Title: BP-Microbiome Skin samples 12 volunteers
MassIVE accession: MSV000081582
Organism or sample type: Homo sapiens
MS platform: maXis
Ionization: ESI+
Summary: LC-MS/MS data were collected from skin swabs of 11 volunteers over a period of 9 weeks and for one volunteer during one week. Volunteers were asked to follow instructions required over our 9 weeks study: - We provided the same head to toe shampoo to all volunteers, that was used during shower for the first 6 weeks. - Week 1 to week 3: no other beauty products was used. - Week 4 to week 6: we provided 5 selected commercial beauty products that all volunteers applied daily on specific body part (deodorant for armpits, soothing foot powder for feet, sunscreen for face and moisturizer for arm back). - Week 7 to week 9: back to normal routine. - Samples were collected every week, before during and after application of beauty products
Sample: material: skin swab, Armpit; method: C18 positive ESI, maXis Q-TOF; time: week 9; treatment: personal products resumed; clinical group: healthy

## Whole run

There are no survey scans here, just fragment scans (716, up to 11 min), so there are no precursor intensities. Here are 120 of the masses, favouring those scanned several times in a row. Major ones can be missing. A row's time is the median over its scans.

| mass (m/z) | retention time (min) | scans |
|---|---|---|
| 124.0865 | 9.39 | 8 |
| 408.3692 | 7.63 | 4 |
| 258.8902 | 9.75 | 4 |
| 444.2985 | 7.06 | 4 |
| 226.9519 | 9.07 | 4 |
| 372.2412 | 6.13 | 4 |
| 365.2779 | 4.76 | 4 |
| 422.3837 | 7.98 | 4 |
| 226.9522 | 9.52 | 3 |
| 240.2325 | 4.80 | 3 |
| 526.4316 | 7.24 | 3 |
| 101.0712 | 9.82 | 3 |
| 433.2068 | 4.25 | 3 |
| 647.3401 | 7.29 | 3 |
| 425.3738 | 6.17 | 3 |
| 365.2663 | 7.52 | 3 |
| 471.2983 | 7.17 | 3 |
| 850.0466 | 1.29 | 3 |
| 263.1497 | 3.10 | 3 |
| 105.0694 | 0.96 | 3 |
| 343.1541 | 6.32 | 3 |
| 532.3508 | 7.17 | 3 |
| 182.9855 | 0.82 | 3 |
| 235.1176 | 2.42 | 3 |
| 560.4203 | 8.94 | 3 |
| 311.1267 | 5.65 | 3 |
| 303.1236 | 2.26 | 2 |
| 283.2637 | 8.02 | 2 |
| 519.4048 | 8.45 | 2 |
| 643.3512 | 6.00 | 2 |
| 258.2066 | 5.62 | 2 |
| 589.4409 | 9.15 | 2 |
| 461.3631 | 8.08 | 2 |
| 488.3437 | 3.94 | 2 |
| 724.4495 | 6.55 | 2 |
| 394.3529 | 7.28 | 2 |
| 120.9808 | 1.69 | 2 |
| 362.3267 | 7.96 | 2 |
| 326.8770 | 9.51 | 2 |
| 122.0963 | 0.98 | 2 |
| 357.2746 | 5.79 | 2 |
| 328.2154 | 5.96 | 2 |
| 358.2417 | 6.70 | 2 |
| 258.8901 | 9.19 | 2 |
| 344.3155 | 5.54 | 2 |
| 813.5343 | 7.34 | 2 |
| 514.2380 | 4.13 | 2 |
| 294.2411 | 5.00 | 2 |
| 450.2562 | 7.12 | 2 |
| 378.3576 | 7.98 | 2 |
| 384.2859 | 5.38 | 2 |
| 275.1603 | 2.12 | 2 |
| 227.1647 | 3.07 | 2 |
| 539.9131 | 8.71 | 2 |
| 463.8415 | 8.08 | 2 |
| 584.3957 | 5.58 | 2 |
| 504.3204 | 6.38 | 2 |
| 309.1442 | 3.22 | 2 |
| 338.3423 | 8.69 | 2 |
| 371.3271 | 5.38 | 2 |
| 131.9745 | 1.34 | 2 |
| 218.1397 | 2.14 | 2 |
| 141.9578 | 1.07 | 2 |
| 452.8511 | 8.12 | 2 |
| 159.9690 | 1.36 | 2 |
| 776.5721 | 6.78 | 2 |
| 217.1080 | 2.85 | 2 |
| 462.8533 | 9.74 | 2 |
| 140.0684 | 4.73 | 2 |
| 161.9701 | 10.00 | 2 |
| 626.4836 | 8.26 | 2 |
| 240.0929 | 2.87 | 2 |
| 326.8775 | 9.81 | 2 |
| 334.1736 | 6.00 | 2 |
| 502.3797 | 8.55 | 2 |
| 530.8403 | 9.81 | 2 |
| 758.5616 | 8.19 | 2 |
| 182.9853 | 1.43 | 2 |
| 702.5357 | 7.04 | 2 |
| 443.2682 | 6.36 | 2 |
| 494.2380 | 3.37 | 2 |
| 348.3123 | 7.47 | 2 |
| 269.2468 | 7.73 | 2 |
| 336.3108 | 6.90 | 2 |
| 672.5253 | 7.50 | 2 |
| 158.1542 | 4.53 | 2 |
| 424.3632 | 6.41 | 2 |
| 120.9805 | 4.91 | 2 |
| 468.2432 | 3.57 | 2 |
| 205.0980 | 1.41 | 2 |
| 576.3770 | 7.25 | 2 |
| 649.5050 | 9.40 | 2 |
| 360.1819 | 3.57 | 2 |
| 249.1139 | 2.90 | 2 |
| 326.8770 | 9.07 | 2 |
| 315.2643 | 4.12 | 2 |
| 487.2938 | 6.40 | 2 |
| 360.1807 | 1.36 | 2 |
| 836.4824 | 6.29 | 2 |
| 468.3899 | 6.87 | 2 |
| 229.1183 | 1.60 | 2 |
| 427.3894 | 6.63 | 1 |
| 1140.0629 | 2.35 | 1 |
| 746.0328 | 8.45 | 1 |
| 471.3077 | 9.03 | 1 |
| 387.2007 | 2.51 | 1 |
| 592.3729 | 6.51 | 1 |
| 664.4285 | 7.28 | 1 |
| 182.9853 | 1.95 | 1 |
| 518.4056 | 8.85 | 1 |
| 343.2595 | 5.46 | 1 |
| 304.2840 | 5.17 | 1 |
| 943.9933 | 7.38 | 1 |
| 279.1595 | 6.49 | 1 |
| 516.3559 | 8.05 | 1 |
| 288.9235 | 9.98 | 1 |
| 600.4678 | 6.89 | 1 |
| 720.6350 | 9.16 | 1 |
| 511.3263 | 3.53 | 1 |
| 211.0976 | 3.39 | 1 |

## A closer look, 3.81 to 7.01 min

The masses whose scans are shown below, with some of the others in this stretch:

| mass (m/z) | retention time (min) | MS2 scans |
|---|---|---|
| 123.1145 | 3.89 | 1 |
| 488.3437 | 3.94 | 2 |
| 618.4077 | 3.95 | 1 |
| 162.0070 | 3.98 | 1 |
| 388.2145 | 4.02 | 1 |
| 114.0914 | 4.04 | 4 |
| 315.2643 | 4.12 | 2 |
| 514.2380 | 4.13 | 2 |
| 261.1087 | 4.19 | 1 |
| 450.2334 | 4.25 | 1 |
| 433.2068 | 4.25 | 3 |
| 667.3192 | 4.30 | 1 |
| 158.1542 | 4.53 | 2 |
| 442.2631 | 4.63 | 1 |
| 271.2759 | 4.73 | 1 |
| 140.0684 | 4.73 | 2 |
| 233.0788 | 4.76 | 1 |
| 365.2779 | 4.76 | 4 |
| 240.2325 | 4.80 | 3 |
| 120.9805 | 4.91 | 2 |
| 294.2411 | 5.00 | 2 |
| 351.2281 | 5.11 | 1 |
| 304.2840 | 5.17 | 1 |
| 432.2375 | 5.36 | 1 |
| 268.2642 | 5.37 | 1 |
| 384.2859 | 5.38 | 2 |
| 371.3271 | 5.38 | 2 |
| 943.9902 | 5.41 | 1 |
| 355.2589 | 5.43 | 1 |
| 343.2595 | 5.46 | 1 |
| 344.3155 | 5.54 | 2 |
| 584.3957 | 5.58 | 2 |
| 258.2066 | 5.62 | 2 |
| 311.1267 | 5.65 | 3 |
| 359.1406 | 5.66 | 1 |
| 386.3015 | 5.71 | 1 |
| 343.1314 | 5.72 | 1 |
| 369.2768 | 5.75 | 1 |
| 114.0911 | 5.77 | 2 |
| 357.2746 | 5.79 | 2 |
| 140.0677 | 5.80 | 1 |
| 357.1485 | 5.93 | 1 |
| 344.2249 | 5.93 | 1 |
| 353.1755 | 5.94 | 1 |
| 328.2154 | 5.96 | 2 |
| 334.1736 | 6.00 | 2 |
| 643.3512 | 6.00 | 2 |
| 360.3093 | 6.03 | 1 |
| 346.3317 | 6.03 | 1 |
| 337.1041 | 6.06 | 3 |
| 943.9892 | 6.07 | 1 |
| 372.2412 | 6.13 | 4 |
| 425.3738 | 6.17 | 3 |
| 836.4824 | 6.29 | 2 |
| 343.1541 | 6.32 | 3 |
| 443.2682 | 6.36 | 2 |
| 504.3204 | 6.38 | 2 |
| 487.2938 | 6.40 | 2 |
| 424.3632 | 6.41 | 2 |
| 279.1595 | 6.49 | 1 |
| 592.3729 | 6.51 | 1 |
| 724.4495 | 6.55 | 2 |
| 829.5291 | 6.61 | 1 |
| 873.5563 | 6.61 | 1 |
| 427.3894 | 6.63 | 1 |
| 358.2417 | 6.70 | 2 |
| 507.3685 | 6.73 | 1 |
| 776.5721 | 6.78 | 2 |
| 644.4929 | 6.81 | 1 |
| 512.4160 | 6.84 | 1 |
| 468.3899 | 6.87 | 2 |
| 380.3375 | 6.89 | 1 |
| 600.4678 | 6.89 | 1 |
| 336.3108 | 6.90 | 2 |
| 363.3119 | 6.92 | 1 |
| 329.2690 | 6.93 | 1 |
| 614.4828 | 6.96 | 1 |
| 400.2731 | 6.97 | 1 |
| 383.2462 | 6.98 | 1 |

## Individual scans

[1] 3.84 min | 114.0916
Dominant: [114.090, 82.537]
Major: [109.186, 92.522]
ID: Best ion formula, uncertain: C6H12NO+. A better scan would help confirm this.

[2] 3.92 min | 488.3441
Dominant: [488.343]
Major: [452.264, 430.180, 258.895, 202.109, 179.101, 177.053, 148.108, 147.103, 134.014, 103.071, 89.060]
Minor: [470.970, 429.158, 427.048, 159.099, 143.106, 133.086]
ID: Best ion formula, uncertain: C22H50NO10+. This spectrum alone may not be enough to confirm it.

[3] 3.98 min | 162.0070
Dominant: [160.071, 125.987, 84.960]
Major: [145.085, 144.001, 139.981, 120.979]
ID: Reads as inorganic or metal-containing ion. Confidence 0.80.

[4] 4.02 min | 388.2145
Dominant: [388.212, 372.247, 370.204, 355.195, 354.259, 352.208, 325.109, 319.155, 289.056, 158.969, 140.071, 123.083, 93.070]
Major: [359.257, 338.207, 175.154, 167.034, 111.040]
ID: Neutral losses: H2O to 370.204. By mass alone: 93.070 C7H9+. No confident formula. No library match.

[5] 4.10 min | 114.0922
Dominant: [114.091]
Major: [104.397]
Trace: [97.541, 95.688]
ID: Best ion formula, uncertain: C6H12NO+. A better scan would help confirm this.

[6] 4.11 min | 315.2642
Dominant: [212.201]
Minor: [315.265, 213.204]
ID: [M+H]+ of C17H34N2O3; best candidate, uncertain: 2-[3-(decanoylamino)propyl-dimethylazaniumyl]acetate, CCCCCCCCCC(=O)NCCC[N+](C)(C)CC(=O)[O-]. A better scan would help confirm this. Confidence 0.62.
Candidates for C17H34N2O3 [M+H]+, with the chance of each: 2-[3-(decanoylamino)propyl-dimethylazaniumyl]acetate, CCCCCCCCCC(=O)NCCC[N+](C)(C)CC(=O)[O-], p=62%; none of these, p=38%

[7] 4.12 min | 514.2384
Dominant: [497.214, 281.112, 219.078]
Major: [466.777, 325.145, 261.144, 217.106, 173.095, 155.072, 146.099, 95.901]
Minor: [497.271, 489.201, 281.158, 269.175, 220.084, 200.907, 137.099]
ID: Neutral losses: NH3 to 497.214. Formula candidates: C23H36N3O10+, score 0.18. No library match.

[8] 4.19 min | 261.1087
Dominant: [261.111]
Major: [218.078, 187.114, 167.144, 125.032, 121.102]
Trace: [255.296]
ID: Composition C13H18NaO4+; not identified further. Another ion of the same compound would help confirm this.

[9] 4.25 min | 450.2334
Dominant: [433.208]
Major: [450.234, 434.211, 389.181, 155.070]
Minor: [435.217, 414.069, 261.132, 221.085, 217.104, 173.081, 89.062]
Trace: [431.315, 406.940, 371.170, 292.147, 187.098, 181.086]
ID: Neutral losses: NH3 to 433.208. Fragments: 433.208 C20H33O10+, 389.181 C18H29O9+, 371.170 C18H27O8+, 261.132 C12H21O6+, 173.081 C8H13O4+, 155.070 C8H11O3+. [M+NH4]+ of C20H32O10; best candidate, uncertain: 1,4,7,14,17,20-hexaoxacyclohexacosane-8,13,21,26-tetrone, O=C1CCCCC(=O)OCCOCCOC(=O)CCCCC(=O)OCCOCCO1. Confidence 0.69.
Candidates for C20H32O10 [M+NH4]+, with the chance of each: 1,4,7,14,17,20-hexaoxacyclohexacosane-8,13,21,26-tetrone, O=C1CCCCC(=O)OCCOCCOC(=O)CCCCC(=O)OCCOCCO1, p=69%; none of these, p=31%

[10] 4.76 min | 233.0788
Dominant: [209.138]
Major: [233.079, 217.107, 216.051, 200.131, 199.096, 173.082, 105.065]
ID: Neutral losses: NH3 to 216.051. By mass alone: 105.065 C3H9N2O2+. No confident formula. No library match.

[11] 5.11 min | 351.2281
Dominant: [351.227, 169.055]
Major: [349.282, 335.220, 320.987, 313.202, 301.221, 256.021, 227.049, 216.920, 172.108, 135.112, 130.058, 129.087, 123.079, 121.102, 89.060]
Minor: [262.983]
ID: Best ion formula, uncertain: C17H32N2NaO4+. Another ion of the same compound would help confirm this.

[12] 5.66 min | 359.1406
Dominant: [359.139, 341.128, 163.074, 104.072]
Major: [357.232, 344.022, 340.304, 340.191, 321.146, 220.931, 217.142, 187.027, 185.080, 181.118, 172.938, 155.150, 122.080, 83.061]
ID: Neutral losses: H2O to 341.128. By mass alone: 122.080 C4H12NO3+, 83.061 C4H7N2+. No confident formula. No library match.

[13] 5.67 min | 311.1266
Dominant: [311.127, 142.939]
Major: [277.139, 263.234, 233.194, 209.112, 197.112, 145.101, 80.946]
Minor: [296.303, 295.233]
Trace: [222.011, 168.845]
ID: Neutral losses: H2S to 277.139. By mass alone: 145.101 C11H13+. No confident formula. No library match.

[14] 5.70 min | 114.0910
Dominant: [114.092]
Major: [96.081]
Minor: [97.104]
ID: Neutral losses: H2O to 96.081. C6H12NO+; most likely C6H11NO as [M+H]+. No structure assigned. A better scan would help confirm this. Confidence 0.76.
Candidates for C6H11NO [M+H]+, with the chance of each: Caprolactam, OC1=NCCCCC1, p=23%; 1-methyl-3-methylidenepyrrolidin-2-ol, C=C1CCN(C)C1O, p=3%; none of these, p=74%

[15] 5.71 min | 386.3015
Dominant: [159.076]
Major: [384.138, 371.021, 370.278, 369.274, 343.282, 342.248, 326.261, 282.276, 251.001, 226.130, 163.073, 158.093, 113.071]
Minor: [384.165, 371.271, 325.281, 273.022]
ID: Neutral losses: NH3 to 369.274. Peaks explained: 369.274 C20H37N2O4+, 159.076 C6H11N2O3+, 158.093 C6H12N3O2+, 113.071 C5H9N2O+. C20H40N3O4+; most likely C20H39N3O4 as [M+H]+. No structure assigned.

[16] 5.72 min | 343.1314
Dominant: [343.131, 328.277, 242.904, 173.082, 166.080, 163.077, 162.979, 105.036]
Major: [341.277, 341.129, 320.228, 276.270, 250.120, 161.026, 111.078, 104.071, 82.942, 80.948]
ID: Best ion formula, uncertain: C13H24N2NaO5S+. This spectrum alone may not be enough to confirm it.

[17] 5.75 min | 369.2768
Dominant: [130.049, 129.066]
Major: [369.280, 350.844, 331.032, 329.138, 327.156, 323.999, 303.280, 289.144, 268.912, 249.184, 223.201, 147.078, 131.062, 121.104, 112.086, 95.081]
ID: Elutes with scan 15, and together they fit one molecule, C20H39N3O4, as [M+H]+ there and [M+H-NH3]+ here. So this ion is probably C20H37N2O4+.

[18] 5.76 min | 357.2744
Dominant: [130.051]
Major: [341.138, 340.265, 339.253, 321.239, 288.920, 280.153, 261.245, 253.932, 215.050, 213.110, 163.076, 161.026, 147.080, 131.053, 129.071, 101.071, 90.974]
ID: Assigned ions: 213.110 C11H17O4+, 130.051 C5H8NO3+. Tentatively Gln-C14:0, CCCCCCCCCCCCCC(=O)NC(CCC(N)=O)C(=O)O or a related isomer (C19H36N2O4, [M+H]+).

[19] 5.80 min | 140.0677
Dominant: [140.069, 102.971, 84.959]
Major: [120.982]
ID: Best ion formula, uncertain: C5H11NNaO2+. Another ion of the same compound would help confirm this.

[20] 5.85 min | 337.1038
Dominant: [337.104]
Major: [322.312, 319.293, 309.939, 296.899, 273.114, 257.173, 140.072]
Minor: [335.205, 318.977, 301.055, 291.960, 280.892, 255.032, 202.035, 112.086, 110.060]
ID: Best ion formula, uncertain: C18H18NaO5+. Another ion of the same compound would help confirm this. Much of the strong signal is not assigned to this ion.

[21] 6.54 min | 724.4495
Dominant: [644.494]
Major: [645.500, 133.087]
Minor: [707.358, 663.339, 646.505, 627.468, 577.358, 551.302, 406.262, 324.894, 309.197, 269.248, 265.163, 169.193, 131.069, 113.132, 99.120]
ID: Neutral losses: SO3 to 644.494. By mass alone: 113.132 C8H17+. No confident formula. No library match.

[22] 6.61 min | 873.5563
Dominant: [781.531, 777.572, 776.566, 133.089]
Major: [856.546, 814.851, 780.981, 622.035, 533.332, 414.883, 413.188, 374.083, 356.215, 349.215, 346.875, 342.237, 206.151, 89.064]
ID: Best ion formula, uncertain: C46H82O13P+. This spectrum alone may not be enough to confirm it. Much of the strong signal is not assigned to this ion.

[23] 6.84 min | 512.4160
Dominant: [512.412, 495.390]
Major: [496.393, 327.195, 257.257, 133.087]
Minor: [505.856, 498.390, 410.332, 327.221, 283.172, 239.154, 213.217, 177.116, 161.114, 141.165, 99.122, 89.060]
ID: Neutral losses: NH3 to 495.390. Peaks explained: 495.390 C26H55O8+, 133.087 C6H13O3+, 89.060 C4H9O2+. Best ion formula, uncertain: C26H58NO8+. Much of the strong signal is not assigned to this ion.

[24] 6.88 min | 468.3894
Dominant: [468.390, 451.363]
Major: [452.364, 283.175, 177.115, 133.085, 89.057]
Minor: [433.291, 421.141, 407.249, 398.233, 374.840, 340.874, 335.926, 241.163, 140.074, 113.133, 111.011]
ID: Neutral losses: NH3 to 451.363. Peaks explained: 451.363 C24H51O7+, 283.175 C12H27O7+. Best ion formula, uncertain: C24H54NO7+.

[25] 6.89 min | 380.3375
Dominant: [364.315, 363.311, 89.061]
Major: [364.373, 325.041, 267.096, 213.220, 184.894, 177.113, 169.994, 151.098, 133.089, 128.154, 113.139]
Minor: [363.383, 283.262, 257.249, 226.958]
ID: Neutral losses: NH3 to 363.311. Assigned product ions: 363.311 C20H43O5+, 283.262 C18H35O2+. Best ion formula, uncertain: C20H46NO5+.

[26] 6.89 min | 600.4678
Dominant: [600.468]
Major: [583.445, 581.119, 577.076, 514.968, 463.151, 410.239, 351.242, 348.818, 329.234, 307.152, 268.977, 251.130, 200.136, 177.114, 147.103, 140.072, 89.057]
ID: Assigned ions: 583.445 C30H63O10+, 329.234 C18H33O5+. Best ion formula, uncertain: C30H66NO10+. Much of the strong signal is not assigned to this ion.

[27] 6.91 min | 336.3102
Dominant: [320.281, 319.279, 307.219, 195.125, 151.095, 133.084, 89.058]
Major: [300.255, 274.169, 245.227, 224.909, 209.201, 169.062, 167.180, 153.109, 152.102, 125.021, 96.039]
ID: Best ion formula, uncertain: C18H42NO4+. A better scan would help confirm this. Much of the strong signal is not assigned to this ion.

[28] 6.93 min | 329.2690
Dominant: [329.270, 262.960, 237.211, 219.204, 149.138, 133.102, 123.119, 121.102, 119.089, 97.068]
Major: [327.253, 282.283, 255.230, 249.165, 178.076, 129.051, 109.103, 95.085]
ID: Fragment formulas: 133.102 C10H13+, 121.102 C9H13+. Best ion formula, uncertain: C19H37O4+. Much of the strong signal is not assigned to this ion.

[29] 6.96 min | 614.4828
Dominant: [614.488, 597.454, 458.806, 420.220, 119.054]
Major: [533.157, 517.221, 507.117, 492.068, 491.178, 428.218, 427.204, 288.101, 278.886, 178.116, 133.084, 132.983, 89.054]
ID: Neutral losses: NH3 to 597.454. Best ion formula, uncertain: C31H68NO10+. A better scan would help confirm this. Much of the strong signal is not assigned to this ion.

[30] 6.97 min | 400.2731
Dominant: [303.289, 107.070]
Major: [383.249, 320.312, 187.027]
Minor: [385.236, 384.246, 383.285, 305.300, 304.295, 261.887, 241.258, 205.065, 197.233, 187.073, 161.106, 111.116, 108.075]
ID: C18H42NO6S+; most likely C18H38O6S as [M+NH4]+. No structure assigned. Confidence 0.78. Class: Organic sulfuric acids and derivatives. A better scan would help confirm this.
Candidates for C18H38O6S [M+NH4]+, with the chance of each: 2-(2-tetradecoxyethoxy)ethyl hydrogen sulfate, CCCCCCCCCCCCCCOCCOCCOS(=O)(=O)O, p=37%; none of these, p=63%

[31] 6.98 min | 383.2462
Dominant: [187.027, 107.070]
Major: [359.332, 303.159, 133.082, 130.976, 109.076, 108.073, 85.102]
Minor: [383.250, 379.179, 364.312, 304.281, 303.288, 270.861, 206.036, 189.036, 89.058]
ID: Comes out with scan 30, and together they fit one molecule, C18H38O6S, as [M+NH4]+ there and [M+H]+ here. The ion is then C18H39O6S+.

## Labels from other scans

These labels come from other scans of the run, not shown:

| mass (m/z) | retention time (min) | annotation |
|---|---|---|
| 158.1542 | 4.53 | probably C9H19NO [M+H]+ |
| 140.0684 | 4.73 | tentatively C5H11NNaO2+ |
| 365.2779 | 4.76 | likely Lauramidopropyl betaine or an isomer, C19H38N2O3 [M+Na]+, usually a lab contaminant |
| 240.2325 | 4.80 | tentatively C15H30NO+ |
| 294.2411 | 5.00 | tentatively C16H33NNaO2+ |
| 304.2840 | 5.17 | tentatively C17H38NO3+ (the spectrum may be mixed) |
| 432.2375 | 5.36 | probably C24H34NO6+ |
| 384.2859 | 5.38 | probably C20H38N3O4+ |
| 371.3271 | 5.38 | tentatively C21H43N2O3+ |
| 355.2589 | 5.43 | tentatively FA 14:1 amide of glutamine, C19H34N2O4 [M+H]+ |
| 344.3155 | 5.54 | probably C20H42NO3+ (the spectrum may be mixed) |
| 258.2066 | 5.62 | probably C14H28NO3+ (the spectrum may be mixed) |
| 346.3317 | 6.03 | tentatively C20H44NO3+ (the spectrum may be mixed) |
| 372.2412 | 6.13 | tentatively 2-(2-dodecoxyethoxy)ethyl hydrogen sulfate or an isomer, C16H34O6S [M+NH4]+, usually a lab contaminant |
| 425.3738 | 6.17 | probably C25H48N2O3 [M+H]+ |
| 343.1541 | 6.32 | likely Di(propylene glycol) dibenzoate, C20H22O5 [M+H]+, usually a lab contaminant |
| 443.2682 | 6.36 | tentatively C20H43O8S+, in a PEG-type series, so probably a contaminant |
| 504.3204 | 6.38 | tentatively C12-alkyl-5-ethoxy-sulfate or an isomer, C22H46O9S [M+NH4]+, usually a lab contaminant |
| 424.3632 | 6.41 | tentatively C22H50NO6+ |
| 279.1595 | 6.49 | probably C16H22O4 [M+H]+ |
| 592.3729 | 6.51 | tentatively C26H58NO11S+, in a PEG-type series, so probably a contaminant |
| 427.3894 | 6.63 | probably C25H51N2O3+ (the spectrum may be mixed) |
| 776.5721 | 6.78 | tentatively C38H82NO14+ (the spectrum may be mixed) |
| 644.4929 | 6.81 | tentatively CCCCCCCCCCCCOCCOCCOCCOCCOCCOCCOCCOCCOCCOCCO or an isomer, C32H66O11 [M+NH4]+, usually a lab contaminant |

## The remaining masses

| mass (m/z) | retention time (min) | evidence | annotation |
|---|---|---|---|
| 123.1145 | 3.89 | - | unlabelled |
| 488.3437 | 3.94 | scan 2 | tentatively C22H50NO10+ |
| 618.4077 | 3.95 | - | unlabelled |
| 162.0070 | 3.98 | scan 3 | probably an inorganic or metal-containing ion |
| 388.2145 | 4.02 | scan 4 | unlabelled |
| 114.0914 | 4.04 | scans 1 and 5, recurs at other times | tentatively C6H12NO+ (perhaps background, or a peak's tail) |
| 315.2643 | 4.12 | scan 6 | tentatively 2-[3-(decanoylamino)propyl-dimethylazaniumyl]acetate, C17H34N2O3 [M+H]+, usually a lab contaminant |
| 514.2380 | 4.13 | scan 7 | unlabelled |
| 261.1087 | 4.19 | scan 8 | probably C13H18NaO4+ |
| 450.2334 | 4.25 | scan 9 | tentatively 1,4,7,14,17,20-hexaoxacyclohexacosane-8,13,21,26-tetrone, C20H32O10 [M+NH4]+, usually a lab contaminant |
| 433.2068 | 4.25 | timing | probably [M+H]+ of the molecule that gives 450.2334 (C20H32O10), usually a lab contaminant |
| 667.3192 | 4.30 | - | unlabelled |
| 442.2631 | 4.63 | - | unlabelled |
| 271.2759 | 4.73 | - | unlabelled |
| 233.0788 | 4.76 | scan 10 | unlabelled |
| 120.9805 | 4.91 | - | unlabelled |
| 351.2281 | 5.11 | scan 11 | tentatively C17H32N2NaO4+ |
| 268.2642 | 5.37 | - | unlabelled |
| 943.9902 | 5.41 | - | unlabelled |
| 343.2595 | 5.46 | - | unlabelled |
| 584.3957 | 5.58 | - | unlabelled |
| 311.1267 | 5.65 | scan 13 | unlabelled |
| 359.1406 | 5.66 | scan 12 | unlabelled |
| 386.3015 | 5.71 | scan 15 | probably C20H39N3O4 [M+H]+ |
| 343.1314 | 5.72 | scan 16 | tentatively C13H24N2NaO5S+ |
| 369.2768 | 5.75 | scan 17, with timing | probably [M+H-NH3]+ of the molecule that gives 386.3015 (C20H39N3O4) |
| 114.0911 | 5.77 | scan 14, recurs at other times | probably C6H11NO [M+H]+ (perhaps background, or a peak's tail) |
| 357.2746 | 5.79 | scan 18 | tentatively Gln-C14:0 or an isomer, C19H36N2O4 [M+H]+ |
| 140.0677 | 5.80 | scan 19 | tentatively C5H11NNaO2+ |
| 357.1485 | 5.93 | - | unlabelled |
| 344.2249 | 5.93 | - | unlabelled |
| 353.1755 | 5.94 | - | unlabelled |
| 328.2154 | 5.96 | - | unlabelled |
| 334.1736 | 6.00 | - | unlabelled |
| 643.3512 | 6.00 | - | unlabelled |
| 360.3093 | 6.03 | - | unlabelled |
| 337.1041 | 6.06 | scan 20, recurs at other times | tentatively C18H18NaO5+ (the spectrum may be mixed) (perhaps background, or a peak's tail) |
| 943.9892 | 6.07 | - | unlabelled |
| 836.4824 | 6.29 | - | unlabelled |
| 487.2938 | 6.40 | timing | probably [M+H]+ of the molecule that gives 504.3204 (tentatively C12-alkyl-5-ethoxy-sulfate or an isomer), usually a lab contaminant |
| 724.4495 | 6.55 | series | likely a PEG-type polymer or detergent, in a series 44.026 Da apart in neutral mass |
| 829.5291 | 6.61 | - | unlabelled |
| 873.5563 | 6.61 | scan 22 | tentatively C46H82O13P+ (the spectrum may be mixed) |
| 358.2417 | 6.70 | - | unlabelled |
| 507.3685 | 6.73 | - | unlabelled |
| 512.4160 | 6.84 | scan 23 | tentatively C26H58NO8+ (the spectrum may be mixed), in a PEG-type series, so probably a contaminant |
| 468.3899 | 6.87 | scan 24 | tentatively C24H54NO7+, in a PEG-type series, so probably a contaminant |
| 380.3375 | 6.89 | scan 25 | tentatively C20H46NO5+ |
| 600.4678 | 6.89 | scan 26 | tentatively C30H66NO10+ (the spectrum may be mixed), in a PEG-type series, so probably a contaminant |
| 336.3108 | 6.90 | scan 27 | tentatively C18H42NO4+ (the spectrum may be mixed) |
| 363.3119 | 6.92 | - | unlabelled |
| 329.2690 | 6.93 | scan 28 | tentatively C19H37O4+ (the spectrum may be mixed) |
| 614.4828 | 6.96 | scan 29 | tentatively C31H68NO10+ (the spectrum may be mixed) |
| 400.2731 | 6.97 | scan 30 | probably C18H38O6S [M+NH4]+ |
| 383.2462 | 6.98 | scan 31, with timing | probably [M+H]+ of the molecule that gives 400.2731 (C18H38O6S) |

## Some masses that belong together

- At 4.25 min, 2 masses probably come from one molecule, tentatively 1,4,7,14,17,20-hexaoxacyclohexacosane-8,13,21,26-tetrone (C20H32O10), usually a lab contaminant: 450.2334 [M+NH4]+ and 433.2068 [M+H]+.
- At 5.71 min, 2 masses probably come from one molecule, C20H39N3O4: 386.3015 [M+H]+ and 369.2768 [M+H-NH3]+.
- At 6.38 min, 2 masses probably come from one molecule, tentatively C12-alkyl-5-ethoxy-sulfate or an isomer (C22H46O9S), usually a lab contaminant: 504.3204 [M+NH4]+ and 487.2938 [M+H]+.
- At 6.97 min, 2 masses probably come from one molecule, C18H38O6S: 400.2731 [M+NH4]+ and 383.2462 [M+H]+.